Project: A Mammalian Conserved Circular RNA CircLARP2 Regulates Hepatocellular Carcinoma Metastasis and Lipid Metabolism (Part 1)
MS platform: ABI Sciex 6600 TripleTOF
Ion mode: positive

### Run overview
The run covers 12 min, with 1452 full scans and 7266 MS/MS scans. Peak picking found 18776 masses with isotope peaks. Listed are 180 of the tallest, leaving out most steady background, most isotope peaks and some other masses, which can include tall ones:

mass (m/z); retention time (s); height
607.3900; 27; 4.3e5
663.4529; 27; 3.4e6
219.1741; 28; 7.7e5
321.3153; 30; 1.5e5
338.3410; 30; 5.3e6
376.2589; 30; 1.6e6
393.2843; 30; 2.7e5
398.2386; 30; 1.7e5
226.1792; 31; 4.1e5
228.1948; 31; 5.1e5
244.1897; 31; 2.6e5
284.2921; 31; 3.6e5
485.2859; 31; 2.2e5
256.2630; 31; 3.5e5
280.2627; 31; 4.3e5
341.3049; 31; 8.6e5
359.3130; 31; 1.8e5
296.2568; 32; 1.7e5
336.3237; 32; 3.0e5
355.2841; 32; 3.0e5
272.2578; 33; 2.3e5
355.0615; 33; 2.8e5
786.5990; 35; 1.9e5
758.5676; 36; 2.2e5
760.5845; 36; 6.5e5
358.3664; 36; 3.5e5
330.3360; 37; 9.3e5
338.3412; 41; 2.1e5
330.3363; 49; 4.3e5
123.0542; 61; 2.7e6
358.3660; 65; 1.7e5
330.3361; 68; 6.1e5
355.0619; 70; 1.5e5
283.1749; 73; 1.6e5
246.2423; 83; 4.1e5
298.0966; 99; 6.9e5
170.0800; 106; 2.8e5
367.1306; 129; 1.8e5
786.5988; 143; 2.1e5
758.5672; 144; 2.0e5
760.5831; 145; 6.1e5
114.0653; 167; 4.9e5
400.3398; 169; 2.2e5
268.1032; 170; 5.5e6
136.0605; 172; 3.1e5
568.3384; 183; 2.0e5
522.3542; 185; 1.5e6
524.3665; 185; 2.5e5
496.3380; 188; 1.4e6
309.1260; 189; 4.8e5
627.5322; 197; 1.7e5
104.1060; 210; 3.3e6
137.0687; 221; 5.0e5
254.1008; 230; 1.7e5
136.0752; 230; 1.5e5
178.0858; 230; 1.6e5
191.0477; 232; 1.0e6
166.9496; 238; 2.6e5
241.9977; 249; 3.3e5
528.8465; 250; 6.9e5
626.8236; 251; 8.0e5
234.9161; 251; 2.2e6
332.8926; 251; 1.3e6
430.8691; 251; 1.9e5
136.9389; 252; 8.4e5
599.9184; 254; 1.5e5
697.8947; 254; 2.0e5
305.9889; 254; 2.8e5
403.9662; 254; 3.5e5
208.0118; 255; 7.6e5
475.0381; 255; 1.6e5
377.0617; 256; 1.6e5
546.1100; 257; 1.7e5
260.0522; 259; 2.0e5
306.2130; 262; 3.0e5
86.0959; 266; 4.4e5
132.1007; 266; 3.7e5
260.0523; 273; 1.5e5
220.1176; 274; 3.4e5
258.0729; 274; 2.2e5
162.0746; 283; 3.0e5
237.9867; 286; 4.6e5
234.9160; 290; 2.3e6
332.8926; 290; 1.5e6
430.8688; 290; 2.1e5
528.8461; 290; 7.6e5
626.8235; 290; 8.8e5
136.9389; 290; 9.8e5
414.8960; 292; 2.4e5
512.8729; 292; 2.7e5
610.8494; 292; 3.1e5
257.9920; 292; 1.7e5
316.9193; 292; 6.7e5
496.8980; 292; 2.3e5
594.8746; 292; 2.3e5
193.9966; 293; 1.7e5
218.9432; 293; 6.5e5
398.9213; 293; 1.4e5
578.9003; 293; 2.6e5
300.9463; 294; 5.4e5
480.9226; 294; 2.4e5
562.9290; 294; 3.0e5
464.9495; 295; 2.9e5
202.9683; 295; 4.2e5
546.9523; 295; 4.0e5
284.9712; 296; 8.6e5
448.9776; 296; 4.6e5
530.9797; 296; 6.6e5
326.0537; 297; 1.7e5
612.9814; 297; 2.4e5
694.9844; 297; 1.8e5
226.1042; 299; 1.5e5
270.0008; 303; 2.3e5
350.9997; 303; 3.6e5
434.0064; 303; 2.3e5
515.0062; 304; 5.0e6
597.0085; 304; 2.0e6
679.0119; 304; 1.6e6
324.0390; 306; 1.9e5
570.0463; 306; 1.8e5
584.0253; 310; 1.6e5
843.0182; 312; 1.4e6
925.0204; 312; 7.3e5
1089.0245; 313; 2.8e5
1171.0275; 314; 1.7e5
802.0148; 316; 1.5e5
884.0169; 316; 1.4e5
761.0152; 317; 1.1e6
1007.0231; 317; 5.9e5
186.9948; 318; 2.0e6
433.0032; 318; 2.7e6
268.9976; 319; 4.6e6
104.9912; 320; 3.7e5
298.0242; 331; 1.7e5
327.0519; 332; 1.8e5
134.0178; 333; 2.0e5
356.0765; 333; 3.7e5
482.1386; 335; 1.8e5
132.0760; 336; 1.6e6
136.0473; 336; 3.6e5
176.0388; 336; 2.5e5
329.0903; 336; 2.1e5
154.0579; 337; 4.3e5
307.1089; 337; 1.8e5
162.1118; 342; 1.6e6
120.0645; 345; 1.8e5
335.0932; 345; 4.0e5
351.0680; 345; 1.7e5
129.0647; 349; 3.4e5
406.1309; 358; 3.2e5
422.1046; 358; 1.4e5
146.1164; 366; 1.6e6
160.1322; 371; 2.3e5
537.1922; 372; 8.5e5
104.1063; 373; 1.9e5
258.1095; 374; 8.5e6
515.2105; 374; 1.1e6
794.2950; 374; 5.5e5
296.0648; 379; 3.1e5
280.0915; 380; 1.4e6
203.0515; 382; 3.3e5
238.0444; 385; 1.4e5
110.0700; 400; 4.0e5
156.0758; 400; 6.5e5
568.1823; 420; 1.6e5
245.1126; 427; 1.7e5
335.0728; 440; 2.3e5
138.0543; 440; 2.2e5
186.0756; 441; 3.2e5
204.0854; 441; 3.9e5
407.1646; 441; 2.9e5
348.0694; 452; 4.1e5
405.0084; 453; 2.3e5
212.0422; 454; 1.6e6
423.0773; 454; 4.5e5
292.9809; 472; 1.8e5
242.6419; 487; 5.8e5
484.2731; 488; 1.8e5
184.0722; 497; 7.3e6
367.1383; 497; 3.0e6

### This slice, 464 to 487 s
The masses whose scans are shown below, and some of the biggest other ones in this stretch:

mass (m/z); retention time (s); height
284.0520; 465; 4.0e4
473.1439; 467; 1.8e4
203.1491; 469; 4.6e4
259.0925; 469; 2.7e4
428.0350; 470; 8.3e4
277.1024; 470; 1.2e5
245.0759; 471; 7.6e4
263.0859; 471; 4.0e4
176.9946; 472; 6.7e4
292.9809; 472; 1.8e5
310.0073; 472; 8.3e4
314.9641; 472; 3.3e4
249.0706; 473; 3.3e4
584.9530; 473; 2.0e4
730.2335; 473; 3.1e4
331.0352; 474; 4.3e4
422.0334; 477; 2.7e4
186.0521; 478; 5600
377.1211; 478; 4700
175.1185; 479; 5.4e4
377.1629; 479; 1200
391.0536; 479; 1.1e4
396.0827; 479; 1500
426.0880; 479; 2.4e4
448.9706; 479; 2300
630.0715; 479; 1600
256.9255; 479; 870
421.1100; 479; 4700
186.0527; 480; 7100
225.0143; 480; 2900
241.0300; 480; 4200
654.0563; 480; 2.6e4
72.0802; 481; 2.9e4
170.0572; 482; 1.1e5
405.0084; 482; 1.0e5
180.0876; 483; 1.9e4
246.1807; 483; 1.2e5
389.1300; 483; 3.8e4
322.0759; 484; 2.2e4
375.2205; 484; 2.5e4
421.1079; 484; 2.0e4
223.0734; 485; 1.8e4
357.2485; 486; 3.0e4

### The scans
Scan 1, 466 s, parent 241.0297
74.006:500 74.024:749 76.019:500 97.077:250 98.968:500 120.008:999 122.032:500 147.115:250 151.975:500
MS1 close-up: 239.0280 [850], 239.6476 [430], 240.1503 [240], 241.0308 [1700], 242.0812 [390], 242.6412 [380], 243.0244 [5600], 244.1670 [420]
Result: Fragment formulas: 97.077 C5H9N2+, 74.024 C2H4NO2+, 74.006 C2H4NS+. Tentatively Cystine, NC(CSSCC(N)C(=O)O)C(=O)O (C6H12N2O4S2, [M+H]+). Likely class: Carboxylic acids and derivatives.
Structure candidates for C6H12N2O4S2 [M+H]+, most likely first: Cystine, NC(CSSCC(N)C(=O)O)C(=O)O (0.64) | none of these (0.36)

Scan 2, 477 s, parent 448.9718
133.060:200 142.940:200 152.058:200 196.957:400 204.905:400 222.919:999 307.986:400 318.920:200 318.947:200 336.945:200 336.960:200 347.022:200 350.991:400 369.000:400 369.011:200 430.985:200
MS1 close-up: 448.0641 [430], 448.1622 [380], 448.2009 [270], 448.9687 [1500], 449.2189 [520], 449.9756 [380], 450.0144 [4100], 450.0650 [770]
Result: Reads as inorganic or metal-containing ion.

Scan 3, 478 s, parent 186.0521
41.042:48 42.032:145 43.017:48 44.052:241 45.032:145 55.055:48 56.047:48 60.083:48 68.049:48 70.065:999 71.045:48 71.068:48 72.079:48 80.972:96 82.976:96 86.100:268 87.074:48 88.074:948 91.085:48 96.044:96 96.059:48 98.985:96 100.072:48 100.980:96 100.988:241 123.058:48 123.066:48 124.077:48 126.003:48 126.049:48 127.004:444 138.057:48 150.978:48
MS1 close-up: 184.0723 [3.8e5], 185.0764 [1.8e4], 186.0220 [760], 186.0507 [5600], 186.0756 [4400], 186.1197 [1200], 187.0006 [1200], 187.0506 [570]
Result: Fragment formulas: 98.985 H4O4P+, 80.972 H2O3P+, 70.065 C4H8N+. Tentatively 2-(2-hydroxyethylamino)ethyl dihydrogen phosphate, O=P(O)(O)OCCNCCO (C4H12NO5P, [M+H]+). The spectrum may be mixed.

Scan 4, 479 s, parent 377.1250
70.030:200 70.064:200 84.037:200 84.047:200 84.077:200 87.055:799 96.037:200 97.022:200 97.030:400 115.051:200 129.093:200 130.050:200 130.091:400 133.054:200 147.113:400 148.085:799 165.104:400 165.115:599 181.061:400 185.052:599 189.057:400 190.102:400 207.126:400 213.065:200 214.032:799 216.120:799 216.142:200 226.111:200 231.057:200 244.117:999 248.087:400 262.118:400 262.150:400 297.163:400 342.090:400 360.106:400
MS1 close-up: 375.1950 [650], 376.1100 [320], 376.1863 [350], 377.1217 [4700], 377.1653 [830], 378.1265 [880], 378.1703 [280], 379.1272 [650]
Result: Neutral losses: H2O + NH3 to 342.090. Small ions: 130.050 C5H8NO3+, 87.055 C3H7N2O+, 70.064 C4H8N+, 70.030 C3H4NO+. Possible markers: 70.064 (proline immonium). No confident formula. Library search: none.

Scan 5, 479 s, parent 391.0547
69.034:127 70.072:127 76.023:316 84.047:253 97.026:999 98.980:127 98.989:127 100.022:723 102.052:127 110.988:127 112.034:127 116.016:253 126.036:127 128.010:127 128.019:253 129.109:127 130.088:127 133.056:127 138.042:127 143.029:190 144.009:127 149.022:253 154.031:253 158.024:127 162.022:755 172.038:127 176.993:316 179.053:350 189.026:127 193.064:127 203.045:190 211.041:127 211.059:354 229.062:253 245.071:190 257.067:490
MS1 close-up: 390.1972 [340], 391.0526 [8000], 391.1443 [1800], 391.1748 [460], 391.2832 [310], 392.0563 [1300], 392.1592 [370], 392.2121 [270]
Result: Formula candidates: C12H15N4O9S+, score 0.28. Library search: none.

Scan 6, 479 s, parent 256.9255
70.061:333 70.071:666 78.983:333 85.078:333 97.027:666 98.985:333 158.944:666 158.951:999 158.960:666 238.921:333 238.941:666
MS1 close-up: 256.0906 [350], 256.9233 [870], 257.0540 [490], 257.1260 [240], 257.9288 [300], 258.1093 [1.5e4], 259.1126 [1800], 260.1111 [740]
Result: Reads as inorganic or metal-containing ion. The spectrum may be mixed.

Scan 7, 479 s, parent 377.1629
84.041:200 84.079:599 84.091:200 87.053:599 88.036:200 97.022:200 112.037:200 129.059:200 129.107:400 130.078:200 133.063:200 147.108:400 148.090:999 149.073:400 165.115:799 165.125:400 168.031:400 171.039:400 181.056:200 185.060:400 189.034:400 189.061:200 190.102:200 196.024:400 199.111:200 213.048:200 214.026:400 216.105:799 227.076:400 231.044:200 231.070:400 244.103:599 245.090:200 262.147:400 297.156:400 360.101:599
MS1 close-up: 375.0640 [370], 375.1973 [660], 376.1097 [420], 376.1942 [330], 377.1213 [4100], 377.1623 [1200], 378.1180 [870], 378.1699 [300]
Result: Small ions: 171.039 C6H7N2O4+, 84.079 C5H10N+. Possible markers: 84.079 (lysine or pipecolate immonium). No confident formula. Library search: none. The spectrum may be mixed.

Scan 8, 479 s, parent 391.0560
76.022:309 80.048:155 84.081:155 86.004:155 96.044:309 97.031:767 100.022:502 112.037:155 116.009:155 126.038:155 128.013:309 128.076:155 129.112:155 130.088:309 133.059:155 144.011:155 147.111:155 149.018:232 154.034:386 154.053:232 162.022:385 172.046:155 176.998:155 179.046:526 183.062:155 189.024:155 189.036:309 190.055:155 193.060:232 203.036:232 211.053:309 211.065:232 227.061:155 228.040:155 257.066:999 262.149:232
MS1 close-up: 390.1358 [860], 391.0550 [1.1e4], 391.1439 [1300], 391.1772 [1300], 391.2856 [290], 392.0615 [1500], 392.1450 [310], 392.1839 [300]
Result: Small ions: 147.111 C6H15N2O2+, 129.112 C5H13N4+, 84.081 C5H10N+. Possible markers: 84.081 (lysine or pipecolate immonium). No confident formula. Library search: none.

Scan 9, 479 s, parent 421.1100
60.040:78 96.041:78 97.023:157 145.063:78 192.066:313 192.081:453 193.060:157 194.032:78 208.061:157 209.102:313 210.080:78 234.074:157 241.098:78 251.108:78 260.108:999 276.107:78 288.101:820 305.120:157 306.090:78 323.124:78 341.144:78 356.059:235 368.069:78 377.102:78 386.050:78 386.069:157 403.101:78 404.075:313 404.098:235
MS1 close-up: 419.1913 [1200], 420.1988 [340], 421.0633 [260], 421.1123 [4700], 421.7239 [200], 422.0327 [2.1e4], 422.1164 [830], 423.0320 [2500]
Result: Ion C10H28N2NaO10P2+, likely [2M+Na]+ of C5H14NO5P; structure open. This ion alone may not settle the call.

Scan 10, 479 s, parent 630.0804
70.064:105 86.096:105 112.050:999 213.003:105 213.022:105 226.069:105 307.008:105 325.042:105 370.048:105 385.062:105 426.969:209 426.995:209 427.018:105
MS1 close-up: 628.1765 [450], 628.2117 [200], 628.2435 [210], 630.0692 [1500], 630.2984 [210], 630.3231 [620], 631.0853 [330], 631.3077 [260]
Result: Small ions: 86.096 C5H12N+, 70.064 C4H8N+. No confident formula. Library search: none.

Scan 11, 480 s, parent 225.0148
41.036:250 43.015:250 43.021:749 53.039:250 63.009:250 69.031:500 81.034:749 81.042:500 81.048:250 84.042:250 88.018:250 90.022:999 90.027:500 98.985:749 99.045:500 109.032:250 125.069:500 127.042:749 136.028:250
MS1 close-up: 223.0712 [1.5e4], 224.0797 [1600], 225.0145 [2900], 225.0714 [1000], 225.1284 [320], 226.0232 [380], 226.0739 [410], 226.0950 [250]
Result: Ion formula probably C6H10O7P+. This ion alone may not settle the call. Much of the strong signal is not assigned to this ion.

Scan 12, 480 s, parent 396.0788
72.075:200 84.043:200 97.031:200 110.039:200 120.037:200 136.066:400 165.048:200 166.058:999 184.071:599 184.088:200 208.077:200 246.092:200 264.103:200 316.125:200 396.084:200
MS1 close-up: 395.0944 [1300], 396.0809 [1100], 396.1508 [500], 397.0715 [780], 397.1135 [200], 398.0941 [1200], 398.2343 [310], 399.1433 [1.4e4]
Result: No confident formula. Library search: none.

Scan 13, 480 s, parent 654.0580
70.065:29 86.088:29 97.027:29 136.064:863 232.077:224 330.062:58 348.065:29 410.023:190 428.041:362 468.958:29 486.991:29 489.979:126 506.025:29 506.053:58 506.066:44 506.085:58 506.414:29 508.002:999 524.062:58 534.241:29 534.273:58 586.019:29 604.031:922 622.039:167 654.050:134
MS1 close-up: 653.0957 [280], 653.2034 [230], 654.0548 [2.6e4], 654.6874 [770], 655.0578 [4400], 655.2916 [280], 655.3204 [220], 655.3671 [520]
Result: Neutral losses: C6H10O4 to 508.002. Ion C16H27N5O17P3+, likely [M+H]+ of C16H26N5O17P3; structure open. Likely class: Purine nucleotides.
Structure candidates for C16H26N5O17P3 [M+H]+, most likely first: COC1OC(COP(=O)(O)OP(=O)(O)OCC2OC(n3cnc4c(N)ncnc43)C(OP(=O)(O)O)C2O)C(O)C1O (in silico) (0.09) | CC1OC(OP(=O)(O)OP(=O)(O)OCC2OC(n3cnc4c(N)ncnc43)C(O)C2OP(=O)(O)O)C(O)C(O)C1O (in silico) (0.05) | CC1OC(OP(=O)(O)OP(=O)(O)OCC2OC(n3cnc4c(N)ncnc43)C(OP(=O)(O)O)C2O)C(O)C(O)C1O (in silico) (0.05) | none of these (0.81)

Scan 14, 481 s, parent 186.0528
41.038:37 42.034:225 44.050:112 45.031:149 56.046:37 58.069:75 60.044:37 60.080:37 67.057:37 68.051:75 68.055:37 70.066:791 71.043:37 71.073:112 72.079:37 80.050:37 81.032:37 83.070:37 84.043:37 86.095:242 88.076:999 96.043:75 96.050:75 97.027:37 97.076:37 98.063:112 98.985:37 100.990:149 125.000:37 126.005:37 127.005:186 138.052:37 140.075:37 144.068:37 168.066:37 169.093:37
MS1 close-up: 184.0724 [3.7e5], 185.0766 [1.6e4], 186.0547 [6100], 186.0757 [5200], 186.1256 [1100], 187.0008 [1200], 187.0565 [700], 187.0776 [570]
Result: Neutral losses: H3PO4 to 88.076. Fragment formulas: 88.076 C4H10NO+, 70.066 C4H8N+, 42.034 C2H4N+. Tentatively 2-(2-hydroxyethylamino)ethyl dihydrogen phosphate, O=P(O)(O)OCCNCCO (C4H12NO5P, [M+H]+). Likely class: Organic phosphoric acids and derivatives. The spectrum may be mixed.
Structure candidates for C4H12NO5P [M+H]+, most likely first: 2-(2-hydroxyethylamino)ethyl dihydrogen phosphate, O=P(O)(O)OCCNCCO (0.52) | none of these (0.48)

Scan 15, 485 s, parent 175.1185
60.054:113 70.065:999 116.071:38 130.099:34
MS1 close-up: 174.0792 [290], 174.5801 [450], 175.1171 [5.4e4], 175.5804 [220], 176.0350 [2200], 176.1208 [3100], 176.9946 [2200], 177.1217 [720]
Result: Fragment formulas: 116.071 C5H10NO2+, 70.065 C4H8N+. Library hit: Arginine; C6H14N4O2; [M+H]+; N=C(N)NCCCC(N)C(=O)O. Belongs to Organic acids and derivatives / Carboxylic acids and derivatives.

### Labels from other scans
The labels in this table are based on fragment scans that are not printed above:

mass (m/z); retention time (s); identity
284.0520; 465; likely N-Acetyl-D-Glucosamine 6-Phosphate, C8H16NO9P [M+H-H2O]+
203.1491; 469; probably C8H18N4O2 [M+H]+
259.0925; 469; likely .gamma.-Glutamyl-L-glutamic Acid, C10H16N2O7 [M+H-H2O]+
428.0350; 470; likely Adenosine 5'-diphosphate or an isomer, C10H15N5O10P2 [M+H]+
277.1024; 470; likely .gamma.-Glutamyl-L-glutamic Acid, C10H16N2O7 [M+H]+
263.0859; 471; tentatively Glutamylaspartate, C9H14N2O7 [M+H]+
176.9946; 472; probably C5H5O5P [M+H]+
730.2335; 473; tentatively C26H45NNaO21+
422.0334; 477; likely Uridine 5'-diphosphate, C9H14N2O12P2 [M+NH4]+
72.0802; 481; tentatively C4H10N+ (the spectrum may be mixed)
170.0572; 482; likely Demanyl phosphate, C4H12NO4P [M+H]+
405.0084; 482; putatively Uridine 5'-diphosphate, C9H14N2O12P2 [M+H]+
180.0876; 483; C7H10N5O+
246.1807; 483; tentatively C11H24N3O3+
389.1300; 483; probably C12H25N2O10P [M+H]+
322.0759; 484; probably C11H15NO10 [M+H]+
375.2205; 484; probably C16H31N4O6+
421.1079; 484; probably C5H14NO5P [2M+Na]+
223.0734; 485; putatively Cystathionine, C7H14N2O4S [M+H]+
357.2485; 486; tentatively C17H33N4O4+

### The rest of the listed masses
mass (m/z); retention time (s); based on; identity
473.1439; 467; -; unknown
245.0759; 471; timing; probably [M+H-H2O]+ of the molecule that gives 263.0859 (tentatively Glutamylaspartate)
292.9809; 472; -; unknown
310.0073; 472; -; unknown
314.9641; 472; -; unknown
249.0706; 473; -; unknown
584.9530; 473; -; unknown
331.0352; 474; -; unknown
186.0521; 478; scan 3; tentatively 2-(2-hydroxyethylamino)ethyl dihydrogen phosphate, C4H12NO5P [M+H]+ (the spectrum may be mixed)
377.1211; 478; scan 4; unknown
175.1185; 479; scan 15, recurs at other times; putatively Arginine, C6H14N4O2 [M+H]+ (perhaps background, or a peak's tail)
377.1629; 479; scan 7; unknown
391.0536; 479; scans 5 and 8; unknown
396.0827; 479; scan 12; unknown
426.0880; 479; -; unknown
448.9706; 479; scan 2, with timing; probably [M+2Na-H]+ of the molecule that gives 422.0334 (likely Uridine 5'-diphosphate)
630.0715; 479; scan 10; unknown
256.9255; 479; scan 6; probably an inorganic or metal-containing ion
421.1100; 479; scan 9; probably C5H14NO5P [2M+Na]+
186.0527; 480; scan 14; tentatively 2-(2-hydroxyethylamino)ethyl dihydrogen phosphate, C4H12NO5P [M+H]+ (the spectrum may be mixed)
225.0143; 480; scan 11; tentatively C6H10O7P+ (the spectrum may be mixed)
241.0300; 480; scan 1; tentatively Cystine, C6H12N2O4S2 [M+H]+
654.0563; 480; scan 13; probably C16H26N5O17P3 [M+H]+

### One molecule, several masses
- At 471 s, 2 masses probably come from one molecule, tentatively Glutamylaspartate (C9H14N2O7): 263.0859 [M+H]+ and 245.0759 [M+H-H2O]+.
- At 477 s, 2 masses probably come from one molecule, likely Uridine 5'-diphosphate (C9H14N2O12P2): 422.0334 [M+NH4]+ and 448.9706 [M+2Na-H]+.